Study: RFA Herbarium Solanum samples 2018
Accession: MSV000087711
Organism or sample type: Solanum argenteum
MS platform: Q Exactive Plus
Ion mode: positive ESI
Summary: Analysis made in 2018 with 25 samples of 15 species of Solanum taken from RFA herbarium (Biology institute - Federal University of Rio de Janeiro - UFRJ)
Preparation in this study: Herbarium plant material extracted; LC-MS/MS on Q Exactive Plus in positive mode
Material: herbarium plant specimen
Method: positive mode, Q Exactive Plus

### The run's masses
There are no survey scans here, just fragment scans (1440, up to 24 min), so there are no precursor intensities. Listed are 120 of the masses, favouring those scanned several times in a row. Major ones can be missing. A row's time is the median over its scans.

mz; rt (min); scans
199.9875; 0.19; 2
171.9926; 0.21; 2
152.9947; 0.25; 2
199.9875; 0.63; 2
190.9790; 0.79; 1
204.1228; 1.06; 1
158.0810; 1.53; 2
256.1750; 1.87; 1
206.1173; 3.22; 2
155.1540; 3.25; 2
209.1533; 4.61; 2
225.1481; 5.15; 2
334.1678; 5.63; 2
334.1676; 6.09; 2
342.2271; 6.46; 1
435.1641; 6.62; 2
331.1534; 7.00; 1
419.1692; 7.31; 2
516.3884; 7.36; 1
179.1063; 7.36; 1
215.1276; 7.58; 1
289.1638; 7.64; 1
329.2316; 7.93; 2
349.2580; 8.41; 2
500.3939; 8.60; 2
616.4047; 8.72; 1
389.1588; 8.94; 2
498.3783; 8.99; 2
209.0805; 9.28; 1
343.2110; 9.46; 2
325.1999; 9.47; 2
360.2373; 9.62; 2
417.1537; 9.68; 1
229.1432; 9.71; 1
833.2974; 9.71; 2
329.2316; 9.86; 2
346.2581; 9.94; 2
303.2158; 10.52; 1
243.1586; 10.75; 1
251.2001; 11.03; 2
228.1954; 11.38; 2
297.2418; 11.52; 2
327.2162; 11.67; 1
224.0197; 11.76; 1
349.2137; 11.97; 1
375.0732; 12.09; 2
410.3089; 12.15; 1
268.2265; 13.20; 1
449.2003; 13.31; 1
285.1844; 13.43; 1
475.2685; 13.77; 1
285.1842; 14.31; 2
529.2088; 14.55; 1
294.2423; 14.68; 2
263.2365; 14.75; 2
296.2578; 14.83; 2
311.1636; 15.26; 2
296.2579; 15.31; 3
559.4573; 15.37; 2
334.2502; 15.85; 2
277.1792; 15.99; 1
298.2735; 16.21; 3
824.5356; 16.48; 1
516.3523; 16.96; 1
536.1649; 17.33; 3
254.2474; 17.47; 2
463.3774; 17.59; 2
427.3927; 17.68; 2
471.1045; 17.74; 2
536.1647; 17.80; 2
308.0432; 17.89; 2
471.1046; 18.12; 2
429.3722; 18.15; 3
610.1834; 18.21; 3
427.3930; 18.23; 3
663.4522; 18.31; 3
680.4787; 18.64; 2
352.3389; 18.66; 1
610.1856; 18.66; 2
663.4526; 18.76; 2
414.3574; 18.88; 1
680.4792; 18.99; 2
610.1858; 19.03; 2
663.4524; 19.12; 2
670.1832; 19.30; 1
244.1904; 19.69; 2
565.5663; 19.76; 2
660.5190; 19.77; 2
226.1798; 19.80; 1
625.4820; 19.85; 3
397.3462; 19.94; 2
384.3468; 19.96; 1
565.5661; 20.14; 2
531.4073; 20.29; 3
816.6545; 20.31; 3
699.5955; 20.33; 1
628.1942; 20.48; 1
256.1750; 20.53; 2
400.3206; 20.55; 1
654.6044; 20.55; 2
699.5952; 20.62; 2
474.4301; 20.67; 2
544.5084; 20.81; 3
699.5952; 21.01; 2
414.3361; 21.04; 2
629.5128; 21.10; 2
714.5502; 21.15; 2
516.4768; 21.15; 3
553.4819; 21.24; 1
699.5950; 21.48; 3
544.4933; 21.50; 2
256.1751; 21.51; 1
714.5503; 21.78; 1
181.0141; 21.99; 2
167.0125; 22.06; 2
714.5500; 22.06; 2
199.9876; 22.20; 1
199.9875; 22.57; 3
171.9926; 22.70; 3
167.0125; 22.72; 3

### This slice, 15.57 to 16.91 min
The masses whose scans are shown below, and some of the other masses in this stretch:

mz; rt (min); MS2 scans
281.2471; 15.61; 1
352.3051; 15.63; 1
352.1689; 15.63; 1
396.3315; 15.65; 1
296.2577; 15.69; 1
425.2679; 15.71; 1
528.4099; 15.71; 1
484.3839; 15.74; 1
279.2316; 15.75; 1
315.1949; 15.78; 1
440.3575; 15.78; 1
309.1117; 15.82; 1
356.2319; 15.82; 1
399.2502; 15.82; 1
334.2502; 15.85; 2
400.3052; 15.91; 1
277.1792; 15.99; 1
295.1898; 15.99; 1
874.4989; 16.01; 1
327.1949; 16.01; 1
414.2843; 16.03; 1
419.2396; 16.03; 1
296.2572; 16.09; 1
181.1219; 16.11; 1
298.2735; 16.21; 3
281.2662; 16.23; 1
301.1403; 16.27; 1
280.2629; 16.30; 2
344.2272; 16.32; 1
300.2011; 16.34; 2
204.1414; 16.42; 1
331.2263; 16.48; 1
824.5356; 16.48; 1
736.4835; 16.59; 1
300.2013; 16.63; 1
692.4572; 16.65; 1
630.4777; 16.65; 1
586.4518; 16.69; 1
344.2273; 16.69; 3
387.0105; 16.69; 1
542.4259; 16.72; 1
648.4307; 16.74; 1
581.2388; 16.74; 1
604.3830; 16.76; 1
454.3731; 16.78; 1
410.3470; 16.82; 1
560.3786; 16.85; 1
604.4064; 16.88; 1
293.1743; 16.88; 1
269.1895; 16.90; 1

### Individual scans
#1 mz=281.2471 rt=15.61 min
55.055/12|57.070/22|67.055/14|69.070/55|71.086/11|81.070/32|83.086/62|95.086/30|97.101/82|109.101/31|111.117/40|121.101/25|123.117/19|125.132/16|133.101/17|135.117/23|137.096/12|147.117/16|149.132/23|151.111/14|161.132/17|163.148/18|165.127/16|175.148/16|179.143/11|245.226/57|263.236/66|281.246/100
C18H33O2+; most likely C18H32O2 as [M+H]+. No structure assigned. Likely class: Fatty Acyls.
Fragment ions:
  281.246 = precursor
  263.236 = C18H31O+
  245.226 = C18H29+
  179.143 = C12H19O+
  165.127 = C11H17O+
  163.148 = C12H19+
  151.111 = C10H15O+
  149.132 = C11H17+
  147.117 = C11H15+
  137.096 = C9H13O+
  135.117 = C10H15+
  133.101 = C10H13+
  125.132 = C9H17+
  123.117 = C9H15+
  121.101 = C9H13+
  111.117 = C8H15+
  109.101 = C8H13+
  97.101 = C7H13+
  95.086 = C7H11+
  83.086 = C6H11+
  81.070 = C6H9+
  71.086 = C5H11+
  69.070 = C5H9+
  67.055 = C5H7+
  57.070 = C4H9+
  55.055 = C4H7+

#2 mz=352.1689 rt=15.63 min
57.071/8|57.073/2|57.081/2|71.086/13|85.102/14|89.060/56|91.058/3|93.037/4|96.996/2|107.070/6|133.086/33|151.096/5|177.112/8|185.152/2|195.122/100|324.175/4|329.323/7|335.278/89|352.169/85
Fragments with one fitting formula: 151.096 C6H15O4+, 133.086 C6H13O3+, 107.070 C4H11O3+, 89.060 C4H9O2+, 85.102 C6H13+. Often a marker: 133.086 (polyethylene glycol unit), 89.060 (polyethylene glycol unit); isomers are possible.

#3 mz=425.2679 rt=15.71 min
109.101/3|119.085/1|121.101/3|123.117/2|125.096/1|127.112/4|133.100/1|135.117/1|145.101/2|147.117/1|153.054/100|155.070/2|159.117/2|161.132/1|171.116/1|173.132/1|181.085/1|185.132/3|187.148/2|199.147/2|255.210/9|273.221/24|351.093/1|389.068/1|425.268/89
Ion formula C27H37O4+; adduct and structure open.
Fragment ions:
  425.268 = precursor
  273.221 = C19H29O+
  255.210 = C19H27+
  153.054 = C8H9O3+
  127.112 = C8H15O+
Structure candidates for C27H36O4 [M+H]+, most likely first:
  0.14 Brevione B, CC1=CCC2C3(C)CCC(=O)C(C)(C)C3CCC2(C)C12Cc1c(c(C)c(C)oc1=O)O2
  0.04 CC1=CCC2C3(C)CCC(=O)CC(C)C3CCC2(C)C12Cc1c(c(C)c(C)oc1=O)O2
  0.82 not listed

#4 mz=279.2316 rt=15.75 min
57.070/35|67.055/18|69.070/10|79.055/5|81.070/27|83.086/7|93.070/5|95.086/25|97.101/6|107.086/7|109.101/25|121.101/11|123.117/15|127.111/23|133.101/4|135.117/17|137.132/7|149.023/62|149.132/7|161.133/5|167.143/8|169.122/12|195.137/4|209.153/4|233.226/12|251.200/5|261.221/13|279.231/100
Ion formula C18H31O2+; adduct and structure open.
Fragment ions:
  279.231 = precursor
  261.221 = C18H29O+
  251.200 = C16H27O2+
  233.226 = C17H29+
  209.153 = C13H21O2+
  195.137 = C12H19O2+
  169.122 = C10H17O2+
  167.143 = C11H19O+
  161.133 = C12H17+
  149.132 = C11H17+
  137.132 = C10H17+
  135.117 = C10H15+
  133.101 = C10H13+
  127.111 = C8H15O+
  123.117 = C9H15+
  121.101 = C9H13+
  109.101 = C8H13+
  107.086 = C8H11+
  97.101 = C7H13+
  95.086 = C7H11+
  93.070 = C7H9+
  83.086 = C6H11+
  81.070 = C6H9+
  79.055 = C6H7+
  69.070 = C5H9+
  67.055 = C5H7+
  57.070 = C4H9+

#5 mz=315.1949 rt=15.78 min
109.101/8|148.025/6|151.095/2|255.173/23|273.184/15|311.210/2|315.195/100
C20H27O3+; most likely C20H26O3 as [M+H]+. No structure assigned.
Fragment ions:
  315.195 = precursor
  273.184 = C18H25O2+
  255.173 = C18H23O+
  109.101 = C8H13+
Structure candidates for C20H26O3 [M+H]+, most likely first:
  0.17 CC(=O)OC1CCC2C3C=CC4=CC(=O)CCC4C3CCC12C
  0.04 COC(=O)C1(C)CCCC2(C)c3cc(C(C)=O)ccc3CCC12
  0.79 not listed

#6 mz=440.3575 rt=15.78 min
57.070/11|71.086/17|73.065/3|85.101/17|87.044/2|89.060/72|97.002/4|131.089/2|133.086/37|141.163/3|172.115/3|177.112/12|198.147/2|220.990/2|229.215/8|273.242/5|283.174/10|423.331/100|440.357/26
C22H50NO7+; most likely C22H46O7 as [M+NH4]+. No structure assigned. Likely class: Organooxygen compounds.
Fragment ions:
  440.357 = precursor
  423.331 = C22H47O7+
  283.174 = C12H27O7+
  229.215 = C14H29O2+
  177.112 = C8H17O4+
  133.086 = C6H13O3+
  89.060 = C4H9O2+
  85.101 = C6H13+
  71.086 = C5H11+
  57.070 = C4H9+
Structure candidates for C22H46O7 [M+NH4]+, most likely first:
  0.45 CCCCCCCCCCOCCOCCOCCOCCOCCOCCO
  0.06 CC(C)CCCCCCCOCCOCCOCCOCCOCCOCCO
  0.49 not listed

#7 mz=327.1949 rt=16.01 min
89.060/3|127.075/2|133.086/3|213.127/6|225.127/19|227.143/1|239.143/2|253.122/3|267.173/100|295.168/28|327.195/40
Ion formula C21H27O3+; adduct and structure open. Likely class: Prenol lipids.
Fragment ions:
  327.195 = precursor
  295.168 = C20H23O2+
  267.173 = C19H23O+
  225.127 = C16H17O+
  213.127 = C15H17O+

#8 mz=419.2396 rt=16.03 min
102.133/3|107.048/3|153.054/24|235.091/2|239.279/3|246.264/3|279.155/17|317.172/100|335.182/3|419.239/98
Ion formula C22H36NaO6+; adduct and structure open.
Fragment ions:
  419.239 = precursor
  317.172 = C17H26NaO4+
  153.054 = C8H9O3+

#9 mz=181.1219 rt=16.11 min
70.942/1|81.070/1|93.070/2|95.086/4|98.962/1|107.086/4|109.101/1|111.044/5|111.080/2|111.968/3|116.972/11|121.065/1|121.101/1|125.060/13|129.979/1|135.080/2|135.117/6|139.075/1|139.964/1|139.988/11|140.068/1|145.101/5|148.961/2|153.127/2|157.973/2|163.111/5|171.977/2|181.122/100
C11H17O2+; most likely C11H16O2 as [M+H]+. No structure assigned.
Fragment ions:
  181.122 = precursor
  163.111 = C11H15O+
  153.127 = C10H17O+
  145.101 = C11H13+
  139.075 = C8H11O2+
  135.117 = C10H15+
  135.080 = C9H11O+
  125.060 = C7H9O2+
  121.101 = C9H13+
  121.065 = C8H9O+
  111.080 = C7H11O+
  111.044 = C6H7O2+
  109.101 = C8H13+
  107.086 = C8H11+
  95.086 = C7H11+
  93.070 = C7H9+
  81.070 = C6H9+

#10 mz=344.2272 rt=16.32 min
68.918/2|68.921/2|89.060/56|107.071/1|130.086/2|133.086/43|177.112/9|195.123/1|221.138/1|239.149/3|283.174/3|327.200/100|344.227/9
[M+NH4]+ of C14H30O8: heptaethylene glycol, OCCOCCOCCOCCOCCOCCOCCO. Likely class: Organooxygen compounds.
Fragment ions:
  344.227 = precursor
  327.200 = C14H31O8+
  177.112 = C8H17O4+
  133.086 = C6H13O3+
  89.060 = C4H9O2+
Structure candidates for C14H30O8 [M+NH4]+, most likely first:
  0.94 heptaethylene glycol, OCCOCCOCCOCCOCCOCCOCCO
  0.06 not listed

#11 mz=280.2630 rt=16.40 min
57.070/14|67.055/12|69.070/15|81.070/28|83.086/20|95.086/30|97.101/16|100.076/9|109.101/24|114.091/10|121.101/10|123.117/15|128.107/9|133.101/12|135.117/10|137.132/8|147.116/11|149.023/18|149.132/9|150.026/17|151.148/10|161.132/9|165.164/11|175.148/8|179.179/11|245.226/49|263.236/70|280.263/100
Ion formula C18H34NO+; adduct and structure open.
Fragment ions:
  280.263 = precursor
  263.236 = C18H31O+
  245.226 = C18H29+
  179.179 = C13H23+
  165.164 = C12H21+
  151.148 = C11H19+
  149.132 = C11H17+
  147.116 = C11H15+
  137.132 = C10H17+
  135.117 = C10H15+
  133.101 = C10H13+
  128.107 = C7H14NO+
  123.117 = C9H15+
  121.101 = C9H13+
  114.091 = C6H12NO+
  109.101 = C8H13+
  100.076 = C5H10NO+
  97.101 = C7H13+
  95.086 = C7H11+
  83.086 = C6H11+
  81.070 = C6H9+
  69.070 = C5H9+
  67.055 = C5H7+
  57.070 = C4H9+

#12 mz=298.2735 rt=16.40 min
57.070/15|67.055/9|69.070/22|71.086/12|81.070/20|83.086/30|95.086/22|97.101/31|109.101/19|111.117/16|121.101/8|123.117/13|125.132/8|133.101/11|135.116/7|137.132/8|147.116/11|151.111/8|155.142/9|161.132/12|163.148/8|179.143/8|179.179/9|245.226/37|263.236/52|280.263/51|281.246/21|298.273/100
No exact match. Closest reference: FA 18:2 ([M+H]+ 281.2475), shifted by +17.0265 (+H3N). Ion formula C18H36NO2+. Likely change: ammonia added, most simply the ammonium adduct of the same compound. Treat the relationship as a lead only.
Fragment ions:
  298.273 = precursor
  280.263 = C18H34NO+
  263.236 = C18H31O+
  245.226 = C18H29+
  179.179 = C13H23+
  163.148 = C12H19+
  161.132 = C12H17+
  151.111 = C10H15O+
  147.116 = C11H15+
  137.132 = C10H17+
  135.116 = C10H15+
  133.101 = C10H13+
  125.132 = C9H17+
  123.117 = C9H15+
  121.101 = C9H13+
  111.117 = C8H15+
  109.101 = C8H13+
  97.101 = C7H13+
  95.086 = C7H11+
  83.086 = C6H11+
  81.070 = C6H9+
  71.086 = C5H11+
  69.070 = C5H9+
  67.055 = C5H7+
  57.070 = C4H9+

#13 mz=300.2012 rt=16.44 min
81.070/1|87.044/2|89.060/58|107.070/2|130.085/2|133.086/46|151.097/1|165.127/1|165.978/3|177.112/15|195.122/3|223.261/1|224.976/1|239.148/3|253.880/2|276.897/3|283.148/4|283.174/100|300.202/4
[M+NH4]+ of C12H26O7: Hexaethylene glycol, OCCOCCOCCOCCOCCOCCO. Likely class: Organooxygen compounds.
Fragment ions:
  300.202 = precursor
  283.174 = C12H27O7+
  133.086 = C6H13O3+
  89.060 = C4H9O2+
Structure candidates for C12H26O7 [M+NH4]+, most likely first:
  0.93 Hexaethylene glycol, OCCOCCOCCOCCOCCOCCO
  0.07 not listed

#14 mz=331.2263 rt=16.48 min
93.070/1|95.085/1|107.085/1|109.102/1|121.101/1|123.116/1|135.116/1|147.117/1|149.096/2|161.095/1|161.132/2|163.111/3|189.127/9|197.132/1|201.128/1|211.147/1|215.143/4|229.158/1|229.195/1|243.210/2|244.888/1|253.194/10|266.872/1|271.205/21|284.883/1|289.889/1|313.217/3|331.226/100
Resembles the [M+H]+ spectrum of 7-oxo-13-epi-pimara-8,15-dien-18-oic acid (C=CC1(C)CCC2=C(C1)C(=O)CC1C(C)(C(=O)O)CCCC21C, m/z 317.2111); the precursor differs by +CH2. That gives C21H30O3 ([M+H]+). Suggests one more CH2 (methylated form or homolog). The scaffold is a hypothesis.
Fragment ions:
  331.226 = precursor
  313.217 = C21H29O2+
  271.205 = C19H27O+
  253.194 = C19H25+
  243.210 = C18H27+
  229.195 = C17H25+
  229.158 = C16H21O+
  215.143 = C15H19O+
  211.147 = C16H19+
  201.128 = C14H17O+
  197.132 = C15H17+
  189.127 = C13H17O+
  163.111 = C11H15O+
  161.132 = C12H17+
  149.096 = C10H13O+
  147.117 = C11H15+
  135.116 = C10H15+
  123.116 = C9H15+
  121.101 = C9H13+
  109.102 = C8H13+
  107.085 = C8H11+
  95.085 = C7H11+
  93.070 = C7H9+

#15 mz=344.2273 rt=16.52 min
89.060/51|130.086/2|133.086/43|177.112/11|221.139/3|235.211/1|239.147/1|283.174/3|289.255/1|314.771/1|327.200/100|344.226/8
[M+NH4]+ of C14H30O8: heptaethylene glycol, OCCOCCOCCOCCOCCOCCOCCO. Likely class: Organooxygen compounds.
Fragment ions:
  344.226 = precursor
  327.200 = C14H31O8+
  177.112 = C8H17O4+
  133.086 = C6H13O3+
  89.060 = C4H9O2+
Structure candidates for C14H30O8 [M+NH4]+, most likely first:
  0.94 heptaethylene glycol, OCCOCCOCCOCCOCCOCCOCCO
  0.06 not listed

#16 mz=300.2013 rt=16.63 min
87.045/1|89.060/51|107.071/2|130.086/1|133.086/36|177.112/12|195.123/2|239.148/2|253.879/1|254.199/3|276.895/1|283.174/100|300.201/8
[M+NH4]+ of C12H26O7: Hexaethylene glycol, OCCOCCOCCOCCOCCOCCO. Likely class: Organooxygen compounds.
Fragment ions:
  300.201 = precursor
  283.174 = C12H27O7+
  133.086 = C6H13O3+
  89.060 = C4H9O2+
Structure candidates for C12H26O7 [M+NH4]+, most likely first:
  0.93 Hexaethylene glycol, OCCOCCOCCOCCOCCOCCO
  0.07 not listed

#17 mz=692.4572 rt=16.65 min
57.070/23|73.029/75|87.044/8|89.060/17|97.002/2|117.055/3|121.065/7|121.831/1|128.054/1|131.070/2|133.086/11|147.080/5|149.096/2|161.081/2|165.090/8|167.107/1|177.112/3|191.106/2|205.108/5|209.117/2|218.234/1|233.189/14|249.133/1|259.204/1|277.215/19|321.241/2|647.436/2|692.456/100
C35H66NO12+; most likely C35H62O12 as [M+NH4]+. No structure assigned. Likely class: Benzene and substituted derivatives.
Fragment ions:
  692.456 = precursor
  277.215 = C18H29O2+
  233.189 = C16H25O+
  205.108 = C9H17O5+
  177.112 = C8H17O4+
  165.090 = C10H13O2+
  147.080 = C10H11O+
  133.086 = C6H13O3+
  121.065 = C8H9O+
  89.060 = C4H9O2+
  87.044 = C4H7O2+
  73.029 = C3H5O2+
  57.070 = C4H9+
Structure candidates for C35H62O12 [M+NH4]+, most likely first:
  0.15 CC(C)(C)CC(C)(C)c1ccc(OCCOCCOCCOCCOCCOCCOCCOCCOCCOCCOC=O)cc1 (in silico)
  0.85 not listed

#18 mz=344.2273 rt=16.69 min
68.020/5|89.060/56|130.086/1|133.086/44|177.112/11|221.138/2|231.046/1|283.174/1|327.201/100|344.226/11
[M+NH4]+ of C14H30O8: heptaethylene glycol, OCCOCCOCCOCCOCCOCCOCCO. Likely class: Organooxygen compounds.
Fragment ions:
  344.226 = precursor
  327.201 = C14H31O8+
  177.112 = C8H17O4+
  133.086 = C6H13O3+
  89.060 = C4H9O2+
Structure candidates for C14H30O8 [M+NH4]+, most likely first:
  0.94 heptaethylene glycol, OCCOCCOCCOCCOCCOCCOCCO
  0.06 not listed

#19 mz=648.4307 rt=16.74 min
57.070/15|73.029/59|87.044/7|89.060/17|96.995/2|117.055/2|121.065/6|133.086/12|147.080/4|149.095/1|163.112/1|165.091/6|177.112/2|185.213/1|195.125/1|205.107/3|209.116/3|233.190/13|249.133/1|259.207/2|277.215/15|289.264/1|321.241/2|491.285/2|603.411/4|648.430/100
C33H62NO11+; most likely C33H58O11 as [M+NH4]+. No structure assigned. Likely class: Benzene and substituted derivatives.
Fragment ions:
  648.430 = precursor
  603.411 = C32H59O10+
  277.215 = C18H29O2+
  233.190 = C16H25O+
  209.116 = C12H17O3+
  205.107 = C9H17O5+
  165.091 = C10H13O2+
  147.080 = C10H11O+
  133.086 = C6H13O3+
  121.065 = C8H9O+
  89.060 = C4H9O2+
  87.044 = C4H7O2+
  73.029 = C3H5O2+
  57.070 = C4H9+
Structure candidates for C33H58O11 [M+NH4]+, most likely first:
  0.16 CC(C)(C)CC(C)(C)c1ccc(OCCOCCOCCOCCOCCOCCOCCOCCOCCOC=O)cc1 (in silico)
  0.84 not listed

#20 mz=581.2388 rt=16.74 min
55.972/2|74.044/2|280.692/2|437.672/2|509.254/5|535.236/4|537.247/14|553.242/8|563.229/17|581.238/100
C33H33N4O6+; most likely C33H32N4O6 as [M+H]+. No structure assigned. Likely class: Tetrapyrroles and derivatives.
Fragment ions:
  581.238 = precursor
  563.229 = C33H31N4O5+
  553.242 = C32H33N4O5+
  509.254 = C31H33N4O3+
Structure candidates for C33H32N4O6 [M+H]+, most likely first:
  0.14 CCC1=C(C)c2cc3nc(cc4[nH]c(c5c6[nH]c(cc1n2)c(C)c6C(=O)OC5=O)C(CCC(=O)O)C4C)C(C)=C3C(C)=O
  0.86 not listed

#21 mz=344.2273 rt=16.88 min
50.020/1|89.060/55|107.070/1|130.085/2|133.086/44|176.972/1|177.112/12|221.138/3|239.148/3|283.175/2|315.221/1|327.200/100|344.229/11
[M+NH4]+ of C14H30O8: heptaethylene glycol, OCCOCCOCCOCCOCCOCCOCCO. Likely class: Organooxygen compounds.
Fragment ions:
  344.229 = precursor
  327.200 = C14H31O8+
  177.112 = C8H17O4+
  133.086 = C6H13O3+
  89.060 = C4H9O2+
Structure candidates for C14H30O8 [M+NH4]+, most likely first:
  0.94 heptaethylene glycol, OCCOCCOCCOCCOCCOCCOCCO
  0.06 not listed

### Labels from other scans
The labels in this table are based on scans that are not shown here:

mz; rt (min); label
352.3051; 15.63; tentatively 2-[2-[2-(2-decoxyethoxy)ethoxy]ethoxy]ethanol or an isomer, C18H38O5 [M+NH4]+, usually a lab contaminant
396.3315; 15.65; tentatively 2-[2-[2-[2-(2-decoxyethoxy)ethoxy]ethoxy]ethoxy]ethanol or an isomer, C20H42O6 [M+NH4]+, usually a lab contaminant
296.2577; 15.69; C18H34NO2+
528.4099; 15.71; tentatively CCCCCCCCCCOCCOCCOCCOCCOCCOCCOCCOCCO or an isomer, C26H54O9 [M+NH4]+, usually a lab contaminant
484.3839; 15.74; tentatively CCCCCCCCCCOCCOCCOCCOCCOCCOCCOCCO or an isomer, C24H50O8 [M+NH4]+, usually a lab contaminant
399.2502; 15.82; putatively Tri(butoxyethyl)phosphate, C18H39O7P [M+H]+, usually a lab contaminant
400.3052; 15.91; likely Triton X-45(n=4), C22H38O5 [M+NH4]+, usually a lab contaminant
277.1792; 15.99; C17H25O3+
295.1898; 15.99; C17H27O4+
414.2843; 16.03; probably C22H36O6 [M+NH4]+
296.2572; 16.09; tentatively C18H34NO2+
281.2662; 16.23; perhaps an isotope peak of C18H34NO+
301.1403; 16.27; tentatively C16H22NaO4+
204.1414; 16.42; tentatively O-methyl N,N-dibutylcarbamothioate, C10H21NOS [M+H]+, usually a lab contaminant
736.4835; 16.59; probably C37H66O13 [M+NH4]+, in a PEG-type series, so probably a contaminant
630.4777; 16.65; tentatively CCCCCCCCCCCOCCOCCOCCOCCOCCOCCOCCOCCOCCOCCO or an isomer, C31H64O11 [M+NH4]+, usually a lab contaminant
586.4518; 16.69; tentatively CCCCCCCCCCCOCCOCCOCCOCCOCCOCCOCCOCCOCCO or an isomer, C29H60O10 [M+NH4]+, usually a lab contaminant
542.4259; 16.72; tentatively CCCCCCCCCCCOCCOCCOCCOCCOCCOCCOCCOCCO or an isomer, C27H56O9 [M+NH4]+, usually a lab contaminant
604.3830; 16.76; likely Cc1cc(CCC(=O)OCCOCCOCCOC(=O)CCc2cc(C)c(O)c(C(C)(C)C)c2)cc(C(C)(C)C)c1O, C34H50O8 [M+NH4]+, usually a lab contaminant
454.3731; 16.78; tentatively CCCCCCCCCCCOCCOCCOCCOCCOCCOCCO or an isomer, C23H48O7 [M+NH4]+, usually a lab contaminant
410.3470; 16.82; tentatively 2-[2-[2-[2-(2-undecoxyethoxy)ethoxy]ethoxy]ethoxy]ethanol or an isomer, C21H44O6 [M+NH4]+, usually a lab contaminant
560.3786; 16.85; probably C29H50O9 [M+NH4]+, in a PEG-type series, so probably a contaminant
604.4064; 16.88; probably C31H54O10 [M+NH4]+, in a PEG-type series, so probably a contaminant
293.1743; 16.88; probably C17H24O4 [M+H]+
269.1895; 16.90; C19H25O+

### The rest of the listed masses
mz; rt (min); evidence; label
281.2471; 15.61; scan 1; probably C18H32O2 [M+H]+
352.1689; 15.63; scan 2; unknown
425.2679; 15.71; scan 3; C27H37O4+
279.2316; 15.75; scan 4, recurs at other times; C18H31O2+ (perhaps background, or a peak's tail)
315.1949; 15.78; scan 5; probably C20H26O3 [M+H]+
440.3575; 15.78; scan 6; probably C22H46O7 [M+NH4]+, in a PEG-type series, so probably a contaminant
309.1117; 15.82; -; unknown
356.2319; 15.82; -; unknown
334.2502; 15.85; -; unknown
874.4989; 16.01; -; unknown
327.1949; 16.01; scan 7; C21H27O3+
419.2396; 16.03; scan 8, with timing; probably [M+Na]+ of the molecule that gives 414.2843 (C22H36O6)
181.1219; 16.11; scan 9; probably C11H16O2 [M+H]+
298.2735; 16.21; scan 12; C18H36NO2+
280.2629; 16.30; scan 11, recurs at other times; C18H34NO+ (perhaps background, or a peak's tail)
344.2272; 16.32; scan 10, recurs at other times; heptaethylene glycol, C14H30O8 [M+NH4]+, usually a lab contaminant (perhaps background, or a peak's tail)
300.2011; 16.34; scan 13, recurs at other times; Hexaethylene glycol, C12H26O7 [M+NH4]+, usually a lab contaminant (perhaps background, or a peak's tail)
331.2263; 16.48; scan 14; probably C21H30O3 [M+H]+
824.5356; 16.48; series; likely an ethoxylated polymer, in a series 44.026 Da apart in neutral mass
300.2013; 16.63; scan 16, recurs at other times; Hexaethylene glycol, C12H26O7 [M+NH4]+, usually a lab contaminant (perhaps background, or a peak's tail)
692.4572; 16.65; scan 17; probably C35H62O12 [M+NH4]+, in a PEG-type series, so probably a contaminant
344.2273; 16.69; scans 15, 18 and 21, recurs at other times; heptaethylene glycol, C14H30O8 [M+NH4]+, usually a lab contaminant (perhaps background, or a peak's tail)
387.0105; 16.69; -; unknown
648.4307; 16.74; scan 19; probably C33H58O11 [M+NH4]+, in a PEG-type series, so probably a contaminant
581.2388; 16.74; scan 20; probably C33H32N4O6 [M+H]+

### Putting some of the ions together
- At 16.03 min, 2 masses probably come from one molecule, C22H36O6: 414.2843 [M+NH4]+ and 419.2396 [M+Na]+.